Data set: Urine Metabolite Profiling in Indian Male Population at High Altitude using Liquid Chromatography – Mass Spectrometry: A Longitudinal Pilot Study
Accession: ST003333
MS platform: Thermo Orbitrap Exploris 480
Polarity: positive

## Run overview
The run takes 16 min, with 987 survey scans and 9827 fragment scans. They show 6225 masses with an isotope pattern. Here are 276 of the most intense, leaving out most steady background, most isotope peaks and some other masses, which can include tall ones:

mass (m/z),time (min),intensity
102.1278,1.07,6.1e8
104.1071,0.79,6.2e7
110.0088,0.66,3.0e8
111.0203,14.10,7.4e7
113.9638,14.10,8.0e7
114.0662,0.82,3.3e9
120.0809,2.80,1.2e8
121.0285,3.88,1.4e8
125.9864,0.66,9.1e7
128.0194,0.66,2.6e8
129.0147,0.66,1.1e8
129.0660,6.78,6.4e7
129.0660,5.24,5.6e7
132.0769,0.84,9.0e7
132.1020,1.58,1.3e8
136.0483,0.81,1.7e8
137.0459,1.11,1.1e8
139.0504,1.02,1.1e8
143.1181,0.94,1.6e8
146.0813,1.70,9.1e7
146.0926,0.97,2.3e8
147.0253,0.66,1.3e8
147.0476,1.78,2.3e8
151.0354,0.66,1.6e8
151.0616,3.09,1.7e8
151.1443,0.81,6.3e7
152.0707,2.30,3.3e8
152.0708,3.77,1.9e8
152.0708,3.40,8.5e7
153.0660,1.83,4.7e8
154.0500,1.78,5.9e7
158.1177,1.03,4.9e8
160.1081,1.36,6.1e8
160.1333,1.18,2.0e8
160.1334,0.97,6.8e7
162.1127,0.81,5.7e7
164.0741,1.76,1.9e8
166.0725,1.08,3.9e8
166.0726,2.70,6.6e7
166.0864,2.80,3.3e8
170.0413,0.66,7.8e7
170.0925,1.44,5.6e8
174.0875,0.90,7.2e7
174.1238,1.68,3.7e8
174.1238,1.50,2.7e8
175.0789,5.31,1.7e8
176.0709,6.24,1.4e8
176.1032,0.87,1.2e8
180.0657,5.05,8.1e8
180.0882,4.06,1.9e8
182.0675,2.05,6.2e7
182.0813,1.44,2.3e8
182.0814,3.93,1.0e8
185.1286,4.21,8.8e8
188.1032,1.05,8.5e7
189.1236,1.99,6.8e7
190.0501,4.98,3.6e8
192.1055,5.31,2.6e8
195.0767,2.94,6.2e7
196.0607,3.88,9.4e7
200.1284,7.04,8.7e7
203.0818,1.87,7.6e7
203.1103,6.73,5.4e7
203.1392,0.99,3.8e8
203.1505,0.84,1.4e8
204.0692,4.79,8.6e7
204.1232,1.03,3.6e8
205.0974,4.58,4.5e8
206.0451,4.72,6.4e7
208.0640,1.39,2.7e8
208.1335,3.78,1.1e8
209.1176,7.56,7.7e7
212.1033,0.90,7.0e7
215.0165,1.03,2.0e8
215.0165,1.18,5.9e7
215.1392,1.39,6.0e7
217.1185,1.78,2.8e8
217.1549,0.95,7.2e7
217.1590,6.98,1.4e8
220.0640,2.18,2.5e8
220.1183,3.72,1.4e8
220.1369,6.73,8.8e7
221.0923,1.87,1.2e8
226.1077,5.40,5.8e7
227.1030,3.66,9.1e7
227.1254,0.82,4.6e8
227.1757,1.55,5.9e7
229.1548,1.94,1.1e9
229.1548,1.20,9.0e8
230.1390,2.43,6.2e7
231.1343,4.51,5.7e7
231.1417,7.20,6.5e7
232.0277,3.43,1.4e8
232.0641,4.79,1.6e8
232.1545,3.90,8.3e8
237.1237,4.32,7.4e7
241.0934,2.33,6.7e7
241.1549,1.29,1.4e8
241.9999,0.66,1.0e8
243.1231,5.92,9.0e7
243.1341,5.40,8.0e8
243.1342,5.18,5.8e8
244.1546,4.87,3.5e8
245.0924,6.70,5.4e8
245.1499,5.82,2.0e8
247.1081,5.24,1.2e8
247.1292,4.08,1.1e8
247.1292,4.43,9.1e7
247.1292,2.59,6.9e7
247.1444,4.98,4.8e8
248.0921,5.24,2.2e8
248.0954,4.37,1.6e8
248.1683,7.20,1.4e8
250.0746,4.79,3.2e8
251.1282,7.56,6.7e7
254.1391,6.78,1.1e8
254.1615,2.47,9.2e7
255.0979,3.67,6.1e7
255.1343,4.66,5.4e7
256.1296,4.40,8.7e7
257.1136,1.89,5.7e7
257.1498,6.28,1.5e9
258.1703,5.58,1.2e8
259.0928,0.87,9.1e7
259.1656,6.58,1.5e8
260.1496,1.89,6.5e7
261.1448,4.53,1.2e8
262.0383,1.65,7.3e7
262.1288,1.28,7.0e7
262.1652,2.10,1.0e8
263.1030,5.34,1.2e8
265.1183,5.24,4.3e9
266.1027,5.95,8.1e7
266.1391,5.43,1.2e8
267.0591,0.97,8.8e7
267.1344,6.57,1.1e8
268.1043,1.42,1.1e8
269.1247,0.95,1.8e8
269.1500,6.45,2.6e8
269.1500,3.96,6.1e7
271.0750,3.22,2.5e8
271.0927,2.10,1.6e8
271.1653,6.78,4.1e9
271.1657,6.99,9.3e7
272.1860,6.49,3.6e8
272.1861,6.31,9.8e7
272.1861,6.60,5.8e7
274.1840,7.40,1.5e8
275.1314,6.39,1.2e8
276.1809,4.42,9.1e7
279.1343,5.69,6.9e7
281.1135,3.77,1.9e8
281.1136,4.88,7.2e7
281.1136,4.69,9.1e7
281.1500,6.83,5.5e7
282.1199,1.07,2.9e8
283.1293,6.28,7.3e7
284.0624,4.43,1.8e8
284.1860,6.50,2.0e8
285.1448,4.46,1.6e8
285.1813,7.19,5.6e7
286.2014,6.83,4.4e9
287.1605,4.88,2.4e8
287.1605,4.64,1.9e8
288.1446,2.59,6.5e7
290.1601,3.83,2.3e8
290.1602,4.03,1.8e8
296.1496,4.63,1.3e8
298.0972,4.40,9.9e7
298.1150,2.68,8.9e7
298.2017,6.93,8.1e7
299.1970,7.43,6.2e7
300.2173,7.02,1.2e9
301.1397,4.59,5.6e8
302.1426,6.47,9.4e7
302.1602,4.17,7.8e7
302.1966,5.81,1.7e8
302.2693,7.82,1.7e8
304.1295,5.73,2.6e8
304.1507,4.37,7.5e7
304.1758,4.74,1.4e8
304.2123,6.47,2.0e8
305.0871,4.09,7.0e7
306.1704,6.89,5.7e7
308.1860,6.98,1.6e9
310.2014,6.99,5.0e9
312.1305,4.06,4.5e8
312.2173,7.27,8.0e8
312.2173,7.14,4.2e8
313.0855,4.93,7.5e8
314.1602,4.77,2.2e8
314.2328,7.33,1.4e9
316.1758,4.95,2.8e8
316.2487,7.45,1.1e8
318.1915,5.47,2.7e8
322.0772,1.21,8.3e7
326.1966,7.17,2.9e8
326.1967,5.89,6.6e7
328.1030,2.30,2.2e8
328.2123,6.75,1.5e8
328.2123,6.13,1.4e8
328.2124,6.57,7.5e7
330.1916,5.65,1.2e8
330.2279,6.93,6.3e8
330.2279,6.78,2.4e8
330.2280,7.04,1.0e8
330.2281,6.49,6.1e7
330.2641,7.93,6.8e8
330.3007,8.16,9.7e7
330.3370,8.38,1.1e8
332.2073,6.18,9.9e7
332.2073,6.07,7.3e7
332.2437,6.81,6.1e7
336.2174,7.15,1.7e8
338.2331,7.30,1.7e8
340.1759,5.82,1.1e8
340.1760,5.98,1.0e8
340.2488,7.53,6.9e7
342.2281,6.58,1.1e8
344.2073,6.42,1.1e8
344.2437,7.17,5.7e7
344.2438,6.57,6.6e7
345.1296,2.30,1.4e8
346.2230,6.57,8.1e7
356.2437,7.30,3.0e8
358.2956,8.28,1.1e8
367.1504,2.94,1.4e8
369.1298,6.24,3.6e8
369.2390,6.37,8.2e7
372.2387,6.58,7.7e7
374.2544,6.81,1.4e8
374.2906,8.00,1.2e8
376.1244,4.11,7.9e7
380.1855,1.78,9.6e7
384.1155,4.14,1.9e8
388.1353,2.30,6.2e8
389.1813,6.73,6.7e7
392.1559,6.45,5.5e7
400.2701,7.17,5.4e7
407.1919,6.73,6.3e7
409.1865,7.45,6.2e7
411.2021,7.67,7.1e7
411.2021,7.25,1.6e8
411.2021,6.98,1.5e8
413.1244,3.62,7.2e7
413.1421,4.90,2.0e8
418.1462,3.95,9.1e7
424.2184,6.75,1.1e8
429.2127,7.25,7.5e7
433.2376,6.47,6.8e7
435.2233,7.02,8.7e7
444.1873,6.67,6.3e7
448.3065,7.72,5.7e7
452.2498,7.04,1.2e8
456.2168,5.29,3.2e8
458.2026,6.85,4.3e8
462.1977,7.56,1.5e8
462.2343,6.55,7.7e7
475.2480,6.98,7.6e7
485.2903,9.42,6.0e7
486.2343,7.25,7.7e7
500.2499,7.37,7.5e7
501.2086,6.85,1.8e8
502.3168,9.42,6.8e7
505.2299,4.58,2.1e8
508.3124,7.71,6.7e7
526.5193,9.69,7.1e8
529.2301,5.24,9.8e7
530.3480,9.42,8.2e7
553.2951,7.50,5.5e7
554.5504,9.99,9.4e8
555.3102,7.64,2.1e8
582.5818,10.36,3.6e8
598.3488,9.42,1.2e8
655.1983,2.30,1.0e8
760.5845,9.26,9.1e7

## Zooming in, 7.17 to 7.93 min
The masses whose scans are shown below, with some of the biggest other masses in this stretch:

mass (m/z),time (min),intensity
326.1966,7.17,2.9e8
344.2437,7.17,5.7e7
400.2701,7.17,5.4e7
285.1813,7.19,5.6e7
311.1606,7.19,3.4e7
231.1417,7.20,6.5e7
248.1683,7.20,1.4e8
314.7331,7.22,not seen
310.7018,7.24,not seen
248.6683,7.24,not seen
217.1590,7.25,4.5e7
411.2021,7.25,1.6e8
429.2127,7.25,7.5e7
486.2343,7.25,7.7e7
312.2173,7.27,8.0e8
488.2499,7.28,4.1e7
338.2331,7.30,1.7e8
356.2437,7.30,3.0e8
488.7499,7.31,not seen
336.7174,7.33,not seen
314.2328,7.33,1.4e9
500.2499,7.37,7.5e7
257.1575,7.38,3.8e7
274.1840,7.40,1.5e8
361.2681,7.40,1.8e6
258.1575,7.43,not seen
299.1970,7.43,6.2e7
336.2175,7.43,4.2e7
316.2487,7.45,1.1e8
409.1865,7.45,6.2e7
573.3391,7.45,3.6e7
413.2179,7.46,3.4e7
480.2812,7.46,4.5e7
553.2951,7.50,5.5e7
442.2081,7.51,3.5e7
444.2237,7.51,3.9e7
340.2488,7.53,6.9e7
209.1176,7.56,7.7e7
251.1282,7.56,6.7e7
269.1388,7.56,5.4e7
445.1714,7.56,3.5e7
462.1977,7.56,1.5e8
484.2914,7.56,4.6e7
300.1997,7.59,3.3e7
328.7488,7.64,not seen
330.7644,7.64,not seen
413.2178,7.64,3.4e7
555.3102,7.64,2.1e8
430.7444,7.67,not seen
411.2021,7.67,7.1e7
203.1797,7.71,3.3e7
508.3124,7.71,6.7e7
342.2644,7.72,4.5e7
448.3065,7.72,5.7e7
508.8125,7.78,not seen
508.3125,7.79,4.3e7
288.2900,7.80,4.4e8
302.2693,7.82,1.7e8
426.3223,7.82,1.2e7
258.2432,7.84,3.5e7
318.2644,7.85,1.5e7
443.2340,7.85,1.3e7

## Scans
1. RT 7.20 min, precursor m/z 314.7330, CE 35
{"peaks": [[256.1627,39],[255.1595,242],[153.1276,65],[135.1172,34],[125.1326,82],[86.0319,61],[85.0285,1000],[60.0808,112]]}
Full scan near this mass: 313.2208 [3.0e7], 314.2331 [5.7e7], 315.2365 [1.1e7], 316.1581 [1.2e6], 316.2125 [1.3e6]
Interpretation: By mass alone: 85.0285 C4H5O2+, 60.0808 C3H10N+. Commonly read as 85.0285 (the acylcarnitine marker), though other structures fit.

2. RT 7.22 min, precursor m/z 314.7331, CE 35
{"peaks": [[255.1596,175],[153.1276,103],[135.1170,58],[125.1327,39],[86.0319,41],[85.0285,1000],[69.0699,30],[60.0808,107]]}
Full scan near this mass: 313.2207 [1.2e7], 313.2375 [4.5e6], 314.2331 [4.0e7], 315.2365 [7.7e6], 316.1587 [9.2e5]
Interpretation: By mass alone: 85.0285 C4H5O2+, 60.0808 C3H10N+. Commonly read as 85.0285 (the acylcarnitine marker), though other structures fit.

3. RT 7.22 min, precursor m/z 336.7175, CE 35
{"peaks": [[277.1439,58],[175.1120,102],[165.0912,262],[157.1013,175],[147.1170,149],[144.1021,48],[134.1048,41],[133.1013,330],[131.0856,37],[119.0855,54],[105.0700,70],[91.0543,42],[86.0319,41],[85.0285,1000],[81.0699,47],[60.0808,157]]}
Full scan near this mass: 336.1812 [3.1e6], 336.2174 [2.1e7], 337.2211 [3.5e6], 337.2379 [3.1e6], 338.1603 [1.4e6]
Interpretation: By mass alone: 133.1013 C10H13+, 119.0855 C9H11+, 105.0700 C8H9+, 85.0285 C4H5O2+, 60.0808 C3H10N+. Commonly read as 85.0285 (the acylcarnitine marker), though other structures fit.

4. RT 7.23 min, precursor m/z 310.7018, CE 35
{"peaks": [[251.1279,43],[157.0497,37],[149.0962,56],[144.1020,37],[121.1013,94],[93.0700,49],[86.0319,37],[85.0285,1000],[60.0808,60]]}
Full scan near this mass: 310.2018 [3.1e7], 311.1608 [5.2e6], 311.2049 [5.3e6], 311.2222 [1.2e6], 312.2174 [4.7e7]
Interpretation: By mass alone: 85.0285 C4H5O2+, 60.0808 C3H10N+. Commonly read as 85.0285 (the acylcarnitine marker), though other structures fit.

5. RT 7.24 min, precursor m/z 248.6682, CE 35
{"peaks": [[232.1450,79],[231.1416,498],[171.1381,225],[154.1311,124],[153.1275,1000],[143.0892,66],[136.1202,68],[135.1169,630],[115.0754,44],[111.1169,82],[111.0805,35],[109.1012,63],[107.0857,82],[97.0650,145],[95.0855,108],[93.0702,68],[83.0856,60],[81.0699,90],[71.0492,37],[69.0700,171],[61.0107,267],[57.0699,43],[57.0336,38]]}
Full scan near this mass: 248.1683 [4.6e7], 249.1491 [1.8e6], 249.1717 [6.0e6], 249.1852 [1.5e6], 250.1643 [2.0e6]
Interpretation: Unknown.

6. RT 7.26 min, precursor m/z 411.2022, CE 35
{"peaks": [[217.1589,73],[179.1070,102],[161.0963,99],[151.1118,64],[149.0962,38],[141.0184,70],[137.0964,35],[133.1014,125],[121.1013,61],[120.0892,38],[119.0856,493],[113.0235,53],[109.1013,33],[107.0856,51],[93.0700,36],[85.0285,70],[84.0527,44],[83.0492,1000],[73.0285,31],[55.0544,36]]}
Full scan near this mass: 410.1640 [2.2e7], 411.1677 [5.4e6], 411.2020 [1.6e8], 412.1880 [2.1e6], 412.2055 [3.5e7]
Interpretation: Ion formula probably C21H31O8+.
Peaks:
- m/z 217.1589 C15H21O+ (loss of C6H10O7)
- m/z 179.1070 C11H15O2+
- m/z 161.0963 C11H13O+
- m/z 151.1118 C10H15O+
- m/z 141.0184 C6H5O4+
- m/z 133.1014 C10H13+
- m/z 121.1013 C9H13+
- m/z 119.0856 C9H11+
- m/z 113.0235 C5H5O3+
- m/z 107.0856 C8H11+
- m/z 85.0285 C4H5O2+
- m/z 83.0492 C5H7O+

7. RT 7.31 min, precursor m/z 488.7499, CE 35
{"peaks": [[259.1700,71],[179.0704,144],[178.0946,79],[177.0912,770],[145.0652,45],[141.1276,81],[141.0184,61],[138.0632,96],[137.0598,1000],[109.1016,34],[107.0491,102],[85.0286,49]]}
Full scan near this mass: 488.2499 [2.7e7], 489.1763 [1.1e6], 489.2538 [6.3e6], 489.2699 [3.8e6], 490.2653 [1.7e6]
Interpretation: By mass alone: 141.1276 C9H17O+, 141.0184 C6H5O4+, 137.0598 C8H9O2+, 107.0491 C7H7O+.

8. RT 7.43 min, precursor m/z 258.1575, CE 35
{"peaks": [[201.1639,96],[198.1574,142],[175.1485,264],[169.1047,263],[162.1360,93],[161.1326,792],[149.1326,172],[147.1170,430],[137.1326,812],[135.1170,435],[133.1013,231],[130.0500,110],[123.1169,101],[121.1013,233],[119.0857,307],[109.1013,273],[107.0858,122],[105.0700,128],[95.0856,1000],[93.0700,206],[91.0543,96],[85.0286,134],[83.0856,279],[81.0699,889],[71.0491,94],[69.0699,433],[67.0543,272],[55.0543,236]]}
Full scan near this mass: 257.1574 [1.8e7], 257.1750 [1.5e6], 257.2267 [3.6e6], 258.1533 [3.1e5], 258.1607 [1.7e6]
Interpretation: By mass alone: 161.1326 C12H17+, 149.1326 C11H17+, 147.1170 C11H15+, 137.1326 C10H17+, 135.1170 C10H15+, 133.1013 C10H13+, 123.1169 C9H15+, 121.1013 C9H13+, 119.0857 C9H11+, 109.1013 C8H13+, 107.0858 C8H11+, 105.0700 C8H9+, 95.0856 C7H11+, 93.0700 C7H9+, 91.0543 C7H7+, 83.0856 C6H11+, 81.0699 C6H9+, 71.0491 C4H7O+, 69.0699 C5H9+, 67.0543 C5H7+, 55.0543 C4H7+.

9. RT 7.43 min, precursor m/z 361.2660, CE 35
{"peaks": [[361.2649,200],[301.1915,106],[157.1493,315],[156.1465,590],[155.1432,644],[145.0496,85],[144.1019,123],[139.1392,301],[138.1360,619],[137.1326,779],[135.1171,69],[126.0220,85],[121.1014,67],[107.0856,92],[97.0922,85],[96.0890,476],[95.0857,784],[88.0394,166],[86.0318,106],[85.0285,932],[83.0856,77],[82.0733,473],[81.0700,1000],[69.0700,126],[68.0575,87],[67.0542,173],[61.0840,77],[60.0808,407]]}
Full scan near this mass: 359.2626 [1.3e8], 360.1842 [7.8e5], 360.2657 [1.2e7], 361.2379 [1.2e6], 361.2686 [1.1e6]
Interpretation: By mass alone: 155.1432 C10H19O+, 145.0496 C6H9O4+, 144.1019 C7H14NO2+, 137.1326 C10H17+, 135.1171 C10H15+, 121.1014 C9H13+, 107.0856 C8H11+, 95.0857 C7H11+, 88.0394 C3H6NO2+, 85.0285 C4H5O2+, 83.0856 C6H11+, 81.0700 C6H9+, 69.0700 C5H9+, 67.0542 C5H7+, 60.0808 C3H10N+. Commonly read as 85.0285 (the acylcarnitine marker), though other structures fit. The spectrum may be mixed.

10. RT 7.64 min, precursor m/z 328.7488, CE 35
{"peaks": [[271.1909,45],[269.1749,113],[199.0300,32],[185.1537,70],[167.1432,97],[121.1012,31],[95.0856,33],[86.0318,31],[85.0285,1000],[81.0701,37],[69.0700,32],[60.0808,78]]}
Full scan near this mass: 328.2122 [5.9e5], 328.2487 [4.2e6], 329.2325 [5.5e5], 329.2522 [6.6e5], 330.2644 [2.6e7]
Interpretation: By mass alone: 85.0285 C4H5O2+, 60.0808 C3H10N+. Commonly read as 85.0285 (the acylcarnitine marker), though other structures fit.

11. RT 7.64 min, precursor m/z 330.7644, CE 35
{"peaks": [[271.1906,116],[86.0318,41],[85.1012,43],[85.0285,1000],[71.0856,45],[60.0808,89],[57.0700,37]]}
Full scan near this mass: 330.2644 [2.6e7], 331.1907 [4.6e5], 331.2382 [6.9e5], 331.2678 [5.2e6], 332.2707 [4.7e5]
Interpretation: By mass alone: 85.0285 C4H5O2+, 60.0808 C3H10N+. Commonly read as 85.0285 (the acylcarnitine marker), though other structures fit.

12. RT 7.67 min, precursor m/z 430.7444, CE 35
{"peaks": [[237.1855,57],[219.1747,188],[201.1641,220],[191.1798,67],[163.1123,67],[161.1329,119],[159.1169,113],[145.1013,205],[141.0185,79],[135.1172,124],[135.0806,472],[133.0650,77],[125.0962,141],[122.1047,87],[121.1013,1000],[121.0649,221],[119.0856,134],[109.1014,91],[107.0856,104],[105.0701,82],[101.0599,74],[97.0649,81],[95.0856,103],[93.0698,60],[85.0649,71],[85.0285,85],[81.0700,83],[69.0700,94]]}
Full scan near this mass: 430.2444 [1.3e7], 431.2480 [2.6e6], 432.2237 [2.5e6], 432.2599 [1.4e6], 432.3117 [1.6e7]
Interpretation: By mass alone: 163.1123 C11H15O+, 161.1329 C12H17+, 159.1169 C12H15+, 145.1013 C11H13+, 141.0185 C6H5O4+, 135.1172 C10H15+, 135.0806 C9H11O+, 125.0962 C8H13O+, 121.1013 C9H13+, 121.0649 C8H9O+, 119.0856 C9H11+, 109.1014 C8H13+, 107.0856 C8H11+, 105.0701 C8H9+, 101.0599 C5H9O2+, 97.0649 C6H9O+, 95.0856 C7H11+, 93.0698 C7H9+, 85.0649 C5H9O+, 85.0285 C4H5O2+, 81.0700 C6H9+, 69.0700 C5H9+.

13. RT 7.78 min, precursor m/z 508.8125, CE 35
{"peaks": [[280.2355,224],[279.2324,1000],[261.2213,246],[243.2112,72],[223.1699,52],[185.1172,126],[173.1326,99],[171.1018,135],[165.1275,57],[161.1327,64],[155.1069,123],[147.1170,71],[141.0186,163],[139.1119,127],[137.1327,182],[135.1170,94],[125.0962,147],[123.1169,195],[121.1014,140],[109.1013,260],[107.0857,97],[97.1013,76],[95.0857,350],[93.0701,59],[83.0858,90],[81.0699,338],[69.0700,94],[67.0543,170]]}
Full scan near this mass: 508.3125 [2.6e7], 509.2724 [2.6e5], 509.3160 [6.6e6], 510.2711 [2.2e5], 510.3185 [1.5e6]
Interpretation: By mass alone: 173.1326 C13H17+, 171.1018 C9H15O3+, 165.1275 C11H17O+, 161.1327 C12H17+, 155.1069 C9H15O2+, 147.1170 C11H15+, 141.0186 C6H5O4+, 139.1119 C9H15O+, 137.1327 C10H17+, 135.1170 C10H15+, 125.0962 C8H13O+, 123.1169 C9H15+, 121.1014 C9H13+, 109.1013 C8H13+, 107.0857 C8H11+, 97.1013 C7H13+, 95.0857 C7H11+, 93.0701 C7H9+, 83.0858 C6H11+, 81.0699 C6H9+, 69.0700 C5H9+, 67.0543 C5H7+.

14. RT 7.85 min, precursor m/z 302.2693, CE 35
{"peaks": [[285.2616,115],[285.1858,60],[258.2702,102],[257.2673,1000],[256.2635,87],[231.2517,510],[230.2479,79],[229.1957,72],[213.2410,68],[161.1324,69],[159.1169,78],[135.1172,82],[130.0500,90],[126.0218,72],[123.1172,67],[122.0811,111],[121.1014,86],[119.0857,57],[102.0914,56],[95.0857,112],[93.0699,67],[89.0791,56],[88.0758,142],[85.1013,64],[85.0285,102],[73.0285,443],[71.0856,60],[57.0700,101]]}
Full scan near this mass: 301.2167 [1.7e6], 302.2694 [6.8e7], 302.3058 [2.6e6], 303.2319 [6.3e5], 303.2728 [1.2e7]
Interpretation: Composition C17H36NO3+; not identified further. This scan alone may not settle the call. Some main peaks are unassigned, so the spectrum may be mixed.

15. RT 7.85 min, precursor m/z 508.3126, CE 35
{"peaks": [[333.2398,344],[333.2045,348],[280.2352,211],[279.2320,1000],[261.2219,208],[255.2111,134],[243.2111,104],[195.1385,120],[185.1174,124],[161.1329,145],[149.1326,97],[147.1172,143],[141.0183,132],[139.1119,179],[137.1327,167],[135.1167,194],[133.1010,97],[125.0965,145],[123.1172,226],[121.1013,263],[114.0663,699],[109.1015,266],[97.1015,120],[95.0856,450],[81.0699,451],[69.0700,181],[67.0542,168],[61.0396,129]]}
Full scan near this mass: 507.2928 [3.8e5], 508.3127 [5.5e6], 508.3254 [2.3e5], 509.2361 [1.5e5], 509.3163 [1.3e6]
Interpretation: C24H46NO10+; most likely C24H42O10 as [M+NH4]+. No structure assigned. This scan alone may not settle the call.
Candidates for C24H42O10 [M+NH4]+, with the chance of each:
- 10% 12-Hydroxy-13-O-glucuronoside-octadec-9Z-enoate, CCCCCC(O)C(CC=CCCCCCCCC(=O)O)OC1OC(C(=O)O)C(O)C(O)C1O
- 10% 12-O-Glucuronoside-13-hydroxyoctadec-9Z-enoate, CCCCCC(OC1OC(C(=O)O)C(O)C(O)C1O)C(O)CC=CCCCCCCCC(=O)O
- 5% 9-Hydroxy-10-O-glucuronoside-12Z-octadecenoate, CCCCCC=CCC(OC1OC(C(=O)O)C(O)C(O)C1O)C(O)CCCCCCCC(=O)O
- 4% 10-Hydroxy-octadec-12Z-enoate-9-glucuronide, CCCCCC=CCC(O)C(CCCCCCCC(=O)O)OC1OC(C(=O)O)C(O)C(O)C1O
- 71% none of these
Peaks:
- m/z 279.2320 C18H31O2+
- m/z 261.2219 C18H29O+
- m/z 255.2111 C19H27+
- m/z 243.2111 C18H27+
- m/z 195.1385 C12H19O2+
- m/z 185.1174 C10H17O3+
- m/z 161.1329 C12H17+
- m/z 149.1326 C11H17+
- m/z 147.1172 C11H15+
- m/z 141.0183 C6H5O4+
- m/z 139.1119 C9H15O+
- m/z 137.1327 C10H17+
- m/z 135.1167 C10H15+
- m/z 133.1010 C10H13+
- m/z 125.0965 C8H13O+
- m/z 123.1172 C9H15+
- m/z 121.1013 C9H13+
- m/z 109.1015 C8H13+
- m/z 97.1015 C7H13+
- m/z 95.0856 C7H11+
- m/z 81.0699 C6H9+
- m/z 69.0700 C5H9+
- m/z 67.0542 C5H7+

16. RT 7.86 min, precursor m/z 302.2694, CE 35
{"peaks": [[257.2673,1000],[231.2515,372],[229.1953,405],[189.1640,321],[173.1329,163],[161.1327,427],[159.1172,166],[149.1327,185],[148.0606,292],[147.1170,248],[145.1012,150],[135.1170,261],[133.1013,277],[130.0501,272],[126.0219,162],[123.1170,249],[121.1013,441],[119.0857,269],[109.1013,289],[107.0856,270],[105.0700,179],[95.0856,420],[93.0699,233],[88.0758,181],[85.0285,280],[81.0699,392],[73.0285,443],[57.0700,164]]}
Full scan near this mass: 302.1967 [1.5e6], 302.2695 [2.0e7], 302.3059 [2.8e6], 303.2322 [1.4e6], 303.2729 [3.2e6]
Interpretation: C17H36NO3+; most likely C17H35NO3 as [M+H]+. No structure assigned. This scan alone may not settle the call.
Peaks:
- m/z 189.1640 C14H21+
- m/z 161.1327 C12H17+
- m/z 159.1172 C12H15+
- m/z 149.1327 C11H17+
- m/z 147.1170 C11H15+
- m/z 145.1012 C11H13+
- m/z 135.1170 C10H15+
- m/z 133.1013 C10H13+
- m/z 123.1170 C9H15+
- m/z 121.1013 C9H13+
- m/z 119.0857 C9H11+
- m/z 109.1013 C8H13+
- m/z 107.0856 C8H11+
- m/z 105.0700 C8H9+
- m/z 95.0856 C7H11+
- m/z 93.0699 C7H9+
- m/z 88.0758 C4H10NO+
- m/z 85.0285 C4H5O2+
- m/z 81.0699 C6H9+
- m/z 73.0285 C3H5O2+
- m/z 57.0700 C4H9+

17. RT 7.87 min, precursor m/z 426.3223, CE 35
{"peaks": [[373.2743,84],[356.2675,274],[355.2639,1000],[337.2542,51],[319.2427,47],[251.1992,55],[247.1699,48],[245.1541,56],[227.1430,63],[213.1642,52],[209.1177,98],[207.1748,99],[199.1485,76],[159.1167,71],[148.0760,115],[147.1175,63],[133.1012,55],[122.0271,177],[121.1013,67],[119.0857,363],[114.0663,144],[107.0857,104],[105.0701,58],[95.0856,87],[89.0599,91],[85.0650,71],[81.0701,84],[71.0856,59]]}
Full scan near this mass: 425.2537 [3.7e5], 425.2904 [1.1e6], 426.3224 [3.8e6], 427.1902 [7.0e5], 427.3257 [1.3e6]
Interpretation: [M+NH4]+ of C24H40O5; a weak lead is cholic acid, CC(CCC(=O)O)C1CCC2C3C(O)CC4CC(O)CCC4(C)C3CC(O)C12C or something close to it.
Peaks:
- m/z 373.2743 C24H37O3+ (loss of 2 H2O + NH3)
- m/z 355.2639 C24H35O2+
- m/z 227.1430 C16H19O+
- m/z 213.1642 C16H21+
- m/z 209.1177 C12H17O3+
- m/z 207.1748 C14H23O+
- m/z 199.1485 C15H19+
- m/z 159.1167 C12H15+
- m/z 147.1175 C11H15+
- m/z 133.1012 C10H13+
- m/z 121.1013 C9H13+
- m/z 119.0857 C9H11+
- m/z 107.0857 C8H11+
- m/z 105.0701 C8H9+
- m/z 95.0856 C7H11+
- m/z 85.0650 C5H9O+
- m/z 81.0701 C6H9+
- m/z 71.0856 C5H11+

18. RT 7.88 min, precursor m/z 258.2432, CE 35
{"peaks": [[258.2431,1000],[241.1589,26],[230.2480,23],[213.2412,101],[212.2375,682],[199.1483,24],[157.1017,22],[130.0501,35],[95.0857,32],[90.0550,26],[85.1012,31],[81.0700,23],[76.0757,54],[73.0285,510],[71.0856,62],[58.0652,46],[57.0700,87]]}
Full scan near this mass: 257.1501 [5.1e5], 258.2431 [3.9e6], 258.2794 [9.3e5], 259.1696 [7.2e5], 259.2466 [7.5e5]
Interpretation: C15H32NO2+; most likely C15H31NO2 as [M+H]+. No structure assigned.
Peaks:
- m/z 258.2431 precursor
- m/z 212.2375 C14H30N+ (loss of CH2O2)
- m/z 95.0857 C7H11+
- m/z 85.1012 C6H13+ (loss of C9H19NO2)
- m/z 76.0757 C3H10NO+ (loss of C12H22O)
- m/z 73.0285 C3H5O2+ (loss of C12H27N)
- m/z 71.0856 C5H11+ (loss of C10H21NO2)
- m/z 58.0652 C3H8N+
- m/z 57.0700 C4H9+

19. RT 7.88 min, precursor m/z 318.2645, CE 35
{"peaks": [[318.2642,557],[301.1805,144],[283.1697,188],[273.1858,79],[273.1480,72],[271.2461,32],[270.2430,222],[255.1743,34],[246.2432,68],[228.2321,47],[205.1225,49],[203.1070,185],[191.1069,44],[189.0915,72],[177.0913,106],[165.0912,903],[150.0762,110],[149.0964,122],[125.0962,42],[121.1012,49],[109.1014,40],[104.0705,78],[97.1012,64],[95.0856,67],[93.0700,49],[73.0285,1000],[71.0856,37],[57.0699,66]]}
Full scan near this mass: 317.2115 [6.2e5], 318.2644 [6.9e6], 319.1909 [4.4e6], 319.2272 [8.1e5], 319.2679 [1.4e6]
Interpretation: Ion formula probably C17H36NO4+. This scan alone may not settle the call.
Peaks:
- m/z 318.2642 precursor
- m/z 270.2430 C16H32NO2+ (loss of CH4O2)
- m/z 246.2432 C14H32NO2+ (loss of C3H4O2)
- m/z 228.2321 C14H30NO+ (loss of C3H6O3)
- m/z 165.0912 C10H13O2+
- m/z 150.0762 C5H12NO4+ (loss of C12H24)
- m/z 149.0964 C10H13O+
- m/z 125.0962 C8H13O+
- m/z 121.1012 C9H13+
- m/z 109.1014 C8H13+
- m/z 104.0705 C4H10NO2+
- m/z 97.1012 C7H13+
- m/z 95.0856 C7H11+
- m/z 93.0700 C7H9+
- m/z 73.0285 C3H5O2+
- m/z 57.0699 C4H9+

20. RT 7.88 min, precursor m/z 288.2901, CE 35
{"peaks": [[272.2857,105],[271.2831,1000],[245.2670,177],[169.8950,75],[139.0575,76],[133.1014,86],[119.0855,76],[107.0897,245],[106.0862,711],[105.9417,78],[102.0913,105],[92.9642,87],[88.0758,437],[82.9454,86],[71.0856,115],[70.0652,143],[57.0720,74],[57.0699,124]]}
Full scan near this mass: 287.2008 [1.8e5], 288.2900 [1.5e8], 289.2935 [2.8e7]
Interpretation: Composition C17H38NO2+; not identified further.
Peaks:
- m/z 71.0856 C5H11+
- m/z 57.0699 C4H9+

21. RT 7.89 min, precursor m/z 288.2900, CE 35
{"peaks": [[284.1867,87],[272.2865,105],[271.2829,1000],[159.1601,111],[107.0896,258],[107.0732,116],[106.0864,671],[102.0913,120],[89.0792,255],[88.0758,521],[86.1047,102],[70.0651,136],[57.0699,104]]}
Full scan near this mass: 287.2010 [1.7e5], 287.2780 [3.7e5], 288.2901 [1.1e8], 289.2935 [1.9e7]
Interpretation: Composition C17H38NO2+; not identified further. Some main peaks are unassigned, so the spectrum may be mixed.

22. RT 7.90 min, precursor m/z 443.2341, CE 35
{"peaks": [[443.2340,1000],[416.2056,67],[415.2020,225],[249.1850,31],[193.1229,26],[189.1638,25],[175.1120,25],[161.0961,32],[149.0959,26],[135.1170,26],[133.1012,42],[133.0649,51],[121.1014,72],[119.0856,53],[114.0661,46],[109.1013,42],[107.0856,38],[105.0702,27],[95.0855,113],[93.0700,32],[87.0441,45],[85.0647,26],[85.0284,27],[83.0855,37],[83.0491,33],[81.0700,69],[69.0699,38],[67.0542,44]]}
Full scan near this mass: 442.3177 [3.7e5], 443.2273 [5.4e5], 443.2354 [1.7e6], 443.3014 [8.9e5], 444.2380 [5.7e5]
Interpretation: Ion formula probably C28H31N2O3+. This scan alone may not settle the call. The spectrum may be mixed.
Peaks:
- m/z 443.2340 precursor
- m/z 415.2020 C26H27N2O3+ (loss of C2H4)
- m/z 249.1850 C16H25O2+ (loss of C12H6N2O)
- m/z 193.1229 C12H17O2+
- m/z 189.1638 C14H21+
- m/z 175.1120 C12H15O+
- m/z 161.0961 C11H13O+
- m/z 149.0959 C10H13O+
- m/z 135.1170 C10H15+
- m/z 133.1012 C10H13+
- m/z 133.0649 C9H9O+
- m/z 121.1014 C9H13+
- m/z 119.0856 C9H11+
- m/z 109.1013 C8H13+
- m/z 107.0856 C8H11+
- m/z 105.0702 C8H9+
- m/z 95.0855 C7H11+
- m/z 93.0700 C7H9+
- m/z 87.0441 C4H7O2+
- m/z 85.0647 C5H9O+
- m/z 85.0284 C4H5O2+
- m/z 83.0855 C6H11+
- m/z 83.0491 C5H7O+
- m/z 81.0700 C6H9+
- m/z 69.0699 C5H9+
- m/z 67.0542 C5H7+

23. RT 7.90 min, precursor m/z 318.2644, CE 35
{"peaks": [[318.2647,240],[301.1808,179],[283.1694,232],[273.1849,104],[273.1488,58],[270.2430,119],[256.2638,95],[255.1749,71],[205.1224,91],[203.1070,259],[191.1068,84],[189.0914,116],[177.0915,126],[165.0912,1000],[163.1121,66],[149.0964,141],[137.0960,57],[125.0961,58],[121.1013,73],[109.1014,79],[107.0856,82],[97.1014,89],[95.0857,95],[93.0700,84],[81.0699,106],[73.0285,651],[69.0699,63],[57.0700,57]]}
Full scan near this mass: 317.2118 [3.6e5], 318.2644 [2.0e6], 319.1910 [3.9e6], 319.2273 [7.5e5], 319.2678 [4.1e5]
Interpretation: Ion formula probably C17H36NO4+. This scan alone may not settle the call.
Peaks:
- m/z 318.2647 precursor
- m/z 270.2430 C16H32NO2+ (loss of CH4O2)
- m/z 256.2638 C16H34NO+ (loss of CH2O3)
- m/z 165.0912 C10H13O2+
- m/z 163.1121 C11H15O+
- m/z 149.0964 C10H13O+
- m/z 137.0960 C9H13O+
- m/z 125.0961 C8H13O+
- m/z 121.1013 C9H13+
- m/z 109.1014 C8H13+
- m/z 107.0856 C8H11+
- m/z 97.1014 C7H13+
- m/z 95.0857 C7H11+
- m/z 93.0700 C7H9+
- m/z 81.0699 C6H9+
- m/z 73.0285 C3H5O2+
- m/z 69.0699 C5H9+
- m/z 57.0700 C4H9+

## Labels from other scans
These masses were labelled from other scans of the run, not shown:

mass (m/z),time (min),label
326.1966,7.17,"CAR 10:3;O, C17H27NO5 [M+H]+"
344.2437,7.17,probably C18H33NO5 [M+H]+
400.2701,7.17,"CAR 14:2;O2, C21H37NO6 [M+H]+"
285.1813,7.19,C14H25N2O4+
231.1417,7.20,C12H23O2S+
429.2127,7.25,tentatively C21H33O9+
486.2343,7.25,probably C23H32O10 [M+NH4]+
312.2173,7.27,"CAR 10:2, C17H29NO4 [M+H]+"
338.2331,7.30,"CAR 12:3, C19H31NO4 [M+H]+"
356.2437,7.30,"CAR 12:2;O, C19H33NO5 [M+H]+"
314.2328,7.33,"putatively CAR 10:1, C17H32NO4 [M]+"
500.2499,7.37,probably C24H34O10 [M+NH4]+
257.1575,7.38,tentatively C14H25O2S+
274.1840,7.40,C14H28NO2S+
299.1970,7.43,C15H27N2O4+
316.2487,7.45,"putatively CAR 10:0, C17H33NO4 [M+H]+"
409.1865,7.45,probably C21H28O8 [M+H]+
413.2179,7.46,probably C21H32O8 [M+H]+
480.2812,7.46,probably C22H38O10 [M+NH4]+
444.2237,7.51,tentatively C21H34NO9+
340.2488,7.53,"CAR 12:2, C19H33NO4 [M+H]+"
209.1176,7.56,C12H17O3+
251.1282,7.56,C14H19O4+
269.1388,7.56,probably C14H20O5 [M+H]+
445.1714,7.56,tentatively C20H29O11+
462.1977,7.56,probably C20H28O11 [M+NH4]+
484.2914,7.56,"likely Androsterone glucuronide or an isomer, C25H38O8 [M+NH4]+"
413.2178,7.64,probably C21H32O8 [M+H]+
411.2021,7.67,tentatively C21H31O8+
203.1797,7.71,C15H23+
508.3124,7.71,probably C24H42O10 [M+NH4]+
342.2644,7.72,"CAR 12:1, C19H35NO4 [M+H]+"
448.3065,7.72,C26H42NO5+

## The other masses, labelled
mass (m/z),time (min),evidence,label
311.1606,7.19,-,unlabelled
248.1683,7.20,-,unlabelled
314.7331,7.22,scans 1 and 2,unlabelled
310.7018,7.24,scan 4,unlabelled
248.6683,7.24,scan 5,unlabelled
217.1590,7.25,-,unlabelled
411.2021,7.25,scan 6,tentatively C21H31O8+
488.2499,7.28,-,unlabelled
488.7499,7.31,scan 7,unlabelled
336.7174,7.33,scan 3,unlabelled
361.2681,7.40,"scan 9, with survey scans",probably an isotope peak of 358.2591
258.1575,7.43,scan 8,unlabelled
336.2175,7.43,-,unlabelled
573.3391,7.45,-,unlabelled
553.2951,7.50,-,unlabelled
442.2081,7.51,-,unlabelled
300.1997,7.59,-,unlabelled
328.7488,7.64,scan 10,unlabelled
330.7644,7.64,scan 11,unlabelled
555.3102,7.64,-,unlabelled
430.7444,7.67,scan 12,unlabelled
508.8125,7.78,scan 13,unlabelled
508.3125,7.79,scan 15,probably C24H42O10 [M+NH4]+
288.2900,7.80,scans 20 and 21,C17H38NO2+
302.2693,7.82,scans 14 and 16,probably C17H35NO3 [M+H]+
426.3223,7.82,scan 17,"tentatively cholic acid or an isomer, C24H40O5 [M+NH4]+"
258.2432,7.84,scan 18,probably C15H31NO2 [M+H]+
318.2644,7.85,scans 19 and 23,tentatively C17H36NO4+
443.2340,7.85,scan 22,tentatively C28H31N2O3+ (the spectrum may be mixed)